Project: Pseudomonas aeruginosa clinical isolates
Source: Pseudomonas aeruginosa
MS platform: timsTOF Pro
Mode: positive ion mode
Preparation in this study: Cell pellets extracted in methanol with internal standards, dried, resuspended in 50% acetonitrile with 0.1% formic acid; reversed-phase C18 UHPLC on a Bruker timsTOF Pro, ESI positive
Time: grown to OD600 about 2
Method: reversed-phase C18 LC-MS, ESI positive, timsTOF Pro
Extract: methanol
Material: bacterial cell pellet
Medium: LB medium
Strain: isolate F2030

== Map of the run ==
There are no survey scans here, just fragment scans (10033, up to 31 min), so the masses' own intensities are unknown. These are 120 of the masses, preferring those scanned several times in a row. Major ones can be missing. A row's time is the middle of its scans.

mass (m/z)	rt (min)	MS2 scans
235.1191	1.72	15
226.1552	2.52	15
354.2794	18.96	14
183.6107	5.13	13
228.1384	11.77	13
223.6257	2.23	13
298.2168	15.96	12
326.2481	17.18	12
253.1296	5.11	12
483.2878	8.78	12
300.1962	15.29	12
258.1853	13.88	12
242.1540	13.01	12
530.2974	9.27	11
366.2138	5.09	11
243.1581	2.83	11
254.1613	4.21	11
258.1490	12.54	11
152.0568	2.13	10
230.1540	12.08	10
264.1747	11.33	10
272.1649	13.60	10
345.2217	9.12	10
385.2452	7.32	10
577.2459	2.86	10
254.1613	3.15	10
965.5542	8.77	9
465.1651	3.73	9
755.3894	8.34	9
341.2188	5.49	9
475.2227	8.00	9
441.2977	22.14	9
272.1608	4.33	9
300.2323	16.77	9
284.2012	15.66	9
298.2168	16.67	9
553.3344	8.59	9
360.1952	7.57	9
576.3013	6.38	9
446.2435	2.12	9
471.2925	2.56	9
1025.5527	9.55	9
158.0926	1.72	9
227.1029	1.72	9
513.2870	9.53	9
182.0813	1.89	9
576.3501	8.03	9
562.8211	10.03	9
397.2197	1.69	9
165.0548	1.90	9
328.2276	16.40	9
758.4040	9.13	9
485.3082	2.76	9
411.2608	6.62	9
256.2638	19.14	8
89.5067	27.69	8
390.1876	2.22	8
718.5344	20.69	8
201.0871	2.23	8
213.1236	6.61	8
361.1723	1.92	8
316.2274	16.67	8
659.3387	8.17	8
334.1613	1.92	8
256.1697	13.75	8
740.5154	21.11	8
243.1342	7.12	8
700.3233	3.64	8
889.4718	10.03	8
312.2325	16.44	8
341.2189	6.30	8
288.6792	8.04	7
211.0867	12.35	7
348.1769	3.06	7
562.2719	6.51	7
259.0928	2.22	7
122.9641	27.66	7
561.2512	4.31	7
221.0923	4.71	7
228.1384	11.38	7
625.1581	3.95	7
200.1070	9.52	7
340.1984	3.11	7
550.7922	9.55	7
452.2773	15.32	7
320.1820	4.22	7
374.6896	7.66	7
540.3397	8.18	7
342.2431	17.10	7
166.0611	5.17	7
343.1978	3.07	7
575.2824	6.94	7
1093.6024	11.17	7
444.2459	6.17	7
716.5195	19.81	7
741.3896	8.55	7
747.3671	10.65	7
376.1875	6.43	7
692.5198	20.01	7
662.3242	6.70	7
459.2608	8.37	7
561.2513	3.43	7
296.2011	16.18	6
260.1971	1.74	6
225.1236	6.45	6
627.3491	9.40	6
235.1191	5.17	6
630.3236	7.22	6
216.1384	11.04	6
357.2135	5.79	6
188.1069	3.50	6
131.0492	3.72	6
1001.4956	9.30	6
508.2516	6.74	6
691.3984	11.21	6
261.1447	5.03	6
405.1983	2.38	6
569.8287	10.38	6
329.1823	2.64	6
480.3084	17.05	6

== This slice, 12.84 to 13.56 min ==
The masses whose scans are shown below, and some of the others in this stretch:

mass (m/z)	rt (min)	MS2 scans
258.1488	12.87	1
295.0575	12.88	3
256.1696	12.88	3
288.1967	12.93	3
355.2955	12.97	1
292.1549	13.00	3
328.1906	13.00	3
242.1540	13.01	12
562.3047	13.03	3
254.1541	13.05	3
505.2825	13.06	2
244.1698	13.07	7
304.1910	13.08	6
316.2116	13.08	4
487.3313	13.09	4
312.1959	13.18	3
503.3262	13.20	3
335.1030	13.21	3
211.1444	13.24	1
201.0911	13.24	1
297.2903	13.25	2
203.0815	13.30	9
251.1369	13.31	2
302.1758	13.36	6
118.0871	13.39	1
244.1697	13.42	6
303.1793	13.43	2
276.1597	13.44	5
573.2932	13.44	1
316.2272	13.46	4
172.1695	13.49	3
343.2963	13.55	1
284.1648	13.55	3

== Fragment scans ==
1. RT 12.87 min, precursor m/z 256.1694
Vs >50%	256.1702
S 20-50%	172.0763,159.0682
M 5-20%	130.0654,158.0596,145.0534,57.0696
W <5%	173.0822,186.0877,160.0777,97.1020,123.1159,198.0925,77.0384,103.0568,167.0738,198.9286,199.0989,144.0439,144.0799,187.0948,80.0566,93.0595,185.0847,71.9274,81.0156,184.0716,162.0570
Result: Ion formula C17H22NO+; adduct and structure open. Class: Quinolines and derivatives.

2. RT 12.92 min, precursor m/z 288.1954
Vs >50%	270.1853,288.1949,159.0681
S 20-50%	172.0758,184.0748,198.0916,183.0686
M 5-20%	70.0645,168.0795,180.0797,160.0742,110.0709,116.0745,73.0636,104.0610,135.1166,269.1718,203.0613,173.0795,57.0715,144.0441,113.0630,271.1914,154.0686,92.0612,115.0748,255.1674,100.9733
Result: Losses from the precursor: H2O to 270.1853. Tentative composition C18H26NO2+.

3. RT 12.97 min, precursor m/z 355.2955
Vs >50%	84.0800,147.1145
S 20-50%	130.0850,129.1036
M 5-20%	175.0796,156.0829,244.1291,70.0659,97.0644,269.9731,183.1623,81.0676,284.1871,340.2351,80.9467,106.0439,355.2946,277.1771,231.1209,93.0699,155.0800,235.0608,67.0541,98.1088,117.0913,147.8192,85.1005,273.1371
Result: C20H39N2O3+; most likely C20H38N2O3 as [M+H]+. No structure assigned.

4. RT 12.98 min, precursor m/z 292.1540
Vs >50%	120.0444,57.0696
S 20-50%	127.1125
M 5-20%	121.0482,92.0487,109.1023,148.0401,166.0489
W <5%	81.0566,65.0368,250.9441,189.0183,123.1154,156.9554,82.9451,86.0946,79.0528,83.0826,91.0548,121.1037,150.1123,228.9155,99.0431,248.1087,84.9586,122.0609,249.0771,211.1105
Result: C16H22NO4+; most likely C16H21NO4 as [M+H]+. No structure assigned.
Possible structures for C16H21NO4 [M+H]+ (probability):
- 16% (3-oxo-1,4-benzoxazin-4-yl) octanoate, CCCCCCCC(=O)ON1C(=O)COc2ccccc21
- 5% CCCCCCCC(=O)OC(=O)C1=CC(=NC)C=CC1=O
- 4% CCCCCCCC(=O)Nc1ccccc1C(=O)C(=O)O (in silico)
- 75% not listed

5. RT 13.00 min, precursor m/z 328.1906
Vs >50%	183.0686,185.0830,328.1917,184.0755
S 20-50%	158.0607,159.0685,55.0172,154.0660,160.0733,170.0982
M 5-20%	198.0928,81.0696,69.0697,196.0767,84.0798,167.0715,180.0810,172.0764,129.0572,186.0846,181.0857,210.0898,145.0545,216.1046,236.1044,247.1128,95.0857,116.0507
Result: Precursor ion composition C20H26NO3+; no structure assigned.

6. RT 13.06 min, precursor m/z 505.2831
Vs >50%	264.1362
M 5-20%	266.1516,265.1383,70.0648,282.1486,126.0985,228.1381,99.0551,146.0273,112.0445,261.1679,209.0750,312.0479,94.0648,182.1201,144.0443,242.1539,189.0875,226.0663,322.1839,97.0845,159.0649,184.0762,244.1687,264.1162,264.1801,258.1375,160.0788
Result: [2M+Na]+ of C16H19NO; best candidate, uncertain: 2-[(E)-hept-1-enyl]-1H-quinolin-4-one, CCCCCC=Cc1cc(=O)c2ccccc2[nH]1. This ion alone may not settle the call.

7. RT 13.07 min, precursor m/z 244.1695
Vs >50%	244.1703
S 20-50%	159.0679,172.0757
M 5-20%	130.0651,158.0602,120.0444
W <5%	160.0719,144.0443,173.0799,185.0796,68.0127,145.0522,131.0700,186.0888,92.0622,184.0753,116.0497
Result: C16H21NO, seen as [M+H]+; assigned to HHQ, CCCCCCCc1cc(=O)c2ccccc2[nH]1. Class: Quinolines and derivatives.
Possible structures for C16H21NO [M+H]+ (probability):
- 96% HHQ, CCCCCCCc1cc(=O)c2ccccc2[nH]1
- 4% not listed

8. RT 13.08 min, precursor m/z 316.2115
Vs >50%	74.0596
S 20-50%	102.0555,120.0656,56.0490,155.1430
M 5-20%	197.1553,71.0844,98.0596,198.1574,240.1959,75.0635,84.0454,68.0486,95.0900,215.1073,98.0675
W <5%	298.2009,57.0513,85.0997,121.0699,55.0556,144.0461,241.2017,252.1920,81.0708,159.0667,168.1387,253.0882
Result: [M+H]+ of C16H29NO5; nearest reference CCCCCCCCCC(=O)CC(=O)NC(CCO)C(=O)O, or a close isomer.

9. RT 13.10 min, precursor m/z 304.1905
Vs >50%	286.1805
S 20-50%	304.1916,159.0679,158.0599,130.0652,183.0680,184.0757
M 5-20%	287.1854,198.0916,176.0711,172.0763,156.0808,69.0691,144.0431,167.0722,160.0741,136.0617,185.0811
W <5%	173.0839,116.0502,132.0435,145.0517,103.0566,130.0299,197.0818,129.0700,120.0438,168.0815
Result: Ion formula C18H26NO3+; adduct and structure open. Class: Quinolines and derivatives.

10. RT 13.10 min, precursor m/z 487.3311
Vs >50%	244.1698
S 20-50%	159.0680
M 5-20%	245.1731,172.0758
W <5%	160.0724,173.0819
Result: Ion formula C32H43N2O2+; adduct and structure open. Class: Quinolines and derivatives.

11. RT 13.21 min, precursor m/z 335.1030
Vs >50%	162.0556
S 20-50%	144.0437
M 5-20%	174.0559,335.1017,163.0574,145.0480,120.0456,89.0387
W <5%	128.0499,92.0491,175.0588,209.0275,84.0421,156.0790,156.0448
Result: [M+H]+ of C19H14N2O4; best candidate, uncertain: O=c1[nH]c2ccccc2c(O)c1Cc1c(O)c2ccccc2[nH]c1=O.
Possible structures for C19H14N2O4 [M+H]+ (probability):
- 53% O=c1[nH]c2ccccc2c(O)c1Cc1c(O)c2ccccc2[nH]c1=O
- 47% not listed

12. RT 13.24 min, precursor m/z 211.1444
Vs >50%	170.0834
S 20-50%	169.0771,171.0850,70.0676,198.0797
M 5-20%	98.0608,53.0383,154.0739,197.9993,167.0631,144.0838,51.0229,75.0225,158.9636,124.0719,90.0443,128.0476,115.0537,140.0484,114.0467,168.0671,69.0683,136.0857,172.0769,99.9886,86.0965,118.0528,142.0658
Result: Tentative composition C11H19N2O2+. Much of the strong signal is not assigned to this ion.

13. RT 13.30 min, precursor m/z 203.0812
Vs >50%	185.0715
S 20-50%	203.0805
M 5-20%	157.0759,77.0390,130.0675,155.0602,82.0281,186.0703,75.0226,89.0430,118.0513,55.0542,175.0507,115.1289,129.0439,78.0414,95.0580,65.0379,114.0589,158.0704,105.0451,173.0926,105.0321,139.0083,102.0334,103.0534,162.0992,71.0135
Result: C11H11N2O2+; most likely C11H10N2O2 as [M+H]+. No structure assigned.
Possible structures for C11H10N2O2 [M+H]+ (probability):
- 34% Vasicinone, O=c1c2ccccc2nc2n1CCC2O
- 66% not listed

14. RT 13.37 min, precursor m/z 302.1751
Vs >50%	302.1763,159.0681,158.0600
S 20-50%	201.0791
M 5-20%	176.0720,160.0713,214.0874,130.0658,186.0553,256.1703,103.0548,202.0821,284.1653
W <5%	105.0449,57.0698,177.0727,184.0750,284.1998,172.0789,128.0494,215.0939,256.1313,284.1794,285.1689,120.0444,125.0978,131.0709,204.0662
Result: C18H24NO3+; most likely C18H23NO3 as [M+H]+. No structure assigned.

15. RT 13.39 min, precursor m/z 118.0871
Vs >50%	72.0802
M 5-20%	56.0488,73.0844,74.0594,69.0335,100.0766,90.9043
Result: Small ions: 74.0594 C3H8NO+, 72.0802 C4H10N+.

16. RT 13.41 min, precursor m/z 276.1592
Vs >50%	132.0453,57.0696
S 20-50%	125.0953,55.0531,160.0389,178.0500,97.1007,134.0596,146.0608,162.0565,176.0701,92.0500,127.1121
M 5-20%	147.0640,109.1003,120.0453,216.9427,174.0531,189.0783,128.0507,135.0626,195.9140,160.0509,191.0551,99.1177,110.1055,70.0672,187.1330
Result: C16H22NO3+; most likely C16H21NO3 as [M+H]+. No structure assigned.
Possible structures for C16H21NO3 [M+H]+ (probability):
- 33% 3-Heptyl-3-hydroxy-2,4(1H,3H)-quinoline-dione, CCCCCCCC1(O)C(=O)c2ccccc2N=C1O
- 6% 2-heptyl-4-hydroxy-1-oxido-4H-quinolin-1-ium-3-one, CCCCCCCC1=[N+]([O-])c2ccccc2C(O)C1=O
- 61% not listed

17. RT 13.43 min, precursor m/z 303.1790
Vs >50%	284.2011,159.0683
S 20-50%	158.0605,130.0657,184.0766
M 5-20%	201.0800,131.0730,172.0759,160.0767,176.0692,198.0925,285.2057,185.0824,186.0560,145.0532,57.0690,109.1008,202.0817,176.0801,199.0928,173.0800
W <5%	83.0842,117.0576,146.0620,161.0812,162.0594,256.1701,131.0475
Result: Tentative composition C18H24NO3+. What was isolated is the M+1 isotope of that ion.

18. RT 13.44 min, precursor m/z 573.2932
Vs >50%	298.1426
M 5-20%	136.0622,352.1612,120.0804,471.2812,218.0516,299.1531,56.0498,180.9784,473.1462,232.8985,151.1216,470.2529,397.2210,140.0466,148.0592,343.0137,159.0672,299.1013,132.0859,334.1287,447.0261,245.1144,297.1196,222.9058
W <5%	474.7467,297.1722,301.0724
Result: Appears at about the same time as scan 16, and together they fit one molecule, C16H21NO3, as [M+H]+ there and [2M+Na]+ here. The ion is then C32H42N2NaO6+.

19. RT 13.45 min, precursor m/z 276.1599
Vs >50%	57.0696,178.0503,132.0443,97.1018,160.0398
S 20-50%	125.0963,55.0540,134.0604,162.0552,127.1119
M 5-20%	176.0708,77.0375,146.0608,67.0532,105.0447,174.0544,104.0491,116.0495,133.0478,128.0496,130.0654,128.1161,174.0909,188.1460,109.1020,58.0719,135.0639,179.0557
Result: C16H22NO3+; most likely C16H21NO3 as [M+H]+. No structure assigned.
Possible structures for C16H21NO3 [M+H]+ (probability):
- 33% 3-Heptyl-3-hydroxy-2,4(1H,3H)-quinoline-dione, CCCCCCCC1(O)C(=O)c2ccccc2N=C1O
- 6% 2-heptyl-4-hydroxy-1-oxido-4H-quinolin-1-ium-3-one, CCCCCCCC1=[N+]([O-])c2ccccc2C(O)C1=O
- 61% not listed

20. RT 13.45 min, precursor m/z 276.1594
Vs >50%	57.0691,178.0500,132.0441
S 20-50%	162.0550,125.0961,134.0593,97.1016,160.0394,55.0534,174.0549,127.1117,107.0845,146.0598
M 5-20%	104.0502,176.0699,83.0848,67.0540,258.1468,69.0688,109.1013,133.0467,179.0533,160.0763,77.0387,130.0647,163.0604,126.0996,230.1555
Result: C16H22NO3+; most likely C16H21NO3 as [M+H]+. No structure assigned.
Possible structures for C16H21NO3 [M+H]+ (probability):
- 33% 3-Heptyl-3-hydroxy-2,4(1H,3H)-quinoline-dione, CCCCCCCC1(O)C(=O)c2ccccc2N=C1O
- 6% 2-heptyl-4-hydroxy-1-oxido-4H-quinolin-1-ium-3-one, CCCCCCCC1=[N+]([O-])c2ccccc2C(O)C1=O
- 61% not listed

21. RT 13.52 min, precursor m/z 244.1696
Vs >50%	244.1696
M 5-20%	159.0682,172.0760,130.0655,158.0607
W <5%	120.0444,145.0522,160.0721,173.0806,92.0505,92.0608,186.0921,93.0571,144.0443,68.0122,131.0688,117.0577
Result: Ion formula C16H22NO+; adduct and structure open. Class: Quinolines and derivatives.

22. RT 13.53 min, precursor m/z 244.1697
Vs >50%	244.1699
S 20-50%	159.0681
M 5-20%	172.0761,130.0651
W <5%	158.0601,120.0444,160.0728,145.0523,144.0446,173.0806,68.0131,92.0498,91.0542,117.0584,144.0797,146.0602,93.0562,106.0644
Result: C16H21NO, seen as [M+H]+; assigned to HHQ, CCCCCCCc1cc(=O)c2ccccc2[nH]1. Class: Quinolines and derivatives.
Possible structures for C16H21NO [M+H]+ (probability):
- 96% HHQ, CCCCCCCc1cc(=O)c2ccccc2[nH]1
- 4% not listed

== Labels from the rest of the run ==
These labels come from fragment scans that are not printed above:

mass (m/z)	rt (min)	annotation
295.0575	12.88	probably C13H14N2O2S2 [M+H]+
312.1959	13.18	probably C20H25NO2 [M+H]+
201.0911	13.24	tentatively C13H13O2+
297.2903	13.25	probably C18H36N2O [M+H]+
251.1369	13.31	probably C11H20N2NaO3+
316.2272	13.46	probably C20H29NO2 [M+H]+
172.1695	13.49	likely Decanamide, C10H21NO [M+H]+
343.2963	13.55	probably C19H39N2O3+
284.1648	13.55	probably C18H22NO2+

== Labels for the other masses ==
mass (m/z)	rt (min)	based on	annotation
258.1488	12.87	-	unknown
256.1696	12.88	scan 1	C17H22NO+
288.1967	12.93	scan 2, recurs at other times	tentatively C18H26NO2+ (perhaps background, or a peak's tail)
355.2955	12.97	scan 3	probably C20H38N2O3 [M+H]+
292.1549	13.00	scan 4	probably C16H21NO4 [M+H]+
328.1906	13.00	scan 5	C20H26NO3+
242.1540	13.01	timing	probably [M+H]+ of the molecule that gives 505.2825 (tentatively 2-[(E)-hept-1-enyl]-1H-quinolin-4-one)
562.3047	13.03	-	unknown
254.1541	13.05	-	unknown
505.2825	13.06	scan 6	tentatively 2-[(E)-hept-1-enyl]-1H-quinolin-4-one, C16H19NO [2M+Na]+
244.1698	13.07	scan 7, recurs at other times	HHQ, C16H21NO [M+H]+ (perhaps background, or a peak's tail)
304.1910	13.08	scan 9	C18H26NO3+
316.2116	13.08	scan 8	tentatively CCCCCCCCCC(=O)CC(=O)NC(CCO)C(=O)O or an isomer, C16H29NO5 [M+H]+
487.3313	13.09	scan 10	C32H43N2O2+
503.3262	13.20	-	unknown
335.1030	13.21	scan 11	tentatively O=c1[nH]c2ccccc2c(O)c1Cc1c(O)c2ccccc2[nH]c1=O, C19H14N2O4 [M+H]+
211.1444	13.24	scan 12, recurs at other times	tentatively C11H19N2O2+ (the spectrum may be mixed) (perhaps background, or a peak's tail)
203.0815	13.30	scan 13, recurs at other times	probably C11H10N2O2 [M+H]+ (perhaps background, or a peak's tail)
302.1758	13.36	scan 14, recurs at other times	probably C18H23NO3 [M+H]+ (perhaps background, or a peak's tail)
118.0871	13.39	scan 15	unknown
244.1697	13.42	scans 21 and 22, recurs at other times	HHQ, C16H21NO [M+H]+ (perhaps background, or a peak's tail)
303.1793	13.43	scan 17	perhaps an isotope peak of C18H24NO3+
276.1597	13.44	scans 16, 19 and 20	probably C16H21NO3 [M+H]+
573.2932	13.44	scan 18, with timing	probably [2M+Na]+ of the molecule that gives 276.1597 (C16H21NO3)

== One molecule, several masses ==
- At 13.06 min, 2 masses probably come from one molecule, tentatively 2-[(E)-hept-1-enyl]-1H-quinolin-4-one (C16H19NO): 505.2825 [2M+Na]+ and 242.1540 [M+H]+.
- At 13.44 min, 2 masses probably come from one molecule, C16H21NO3: 276.1597 [M+H]+ and 573.2932 [2M+Na]+.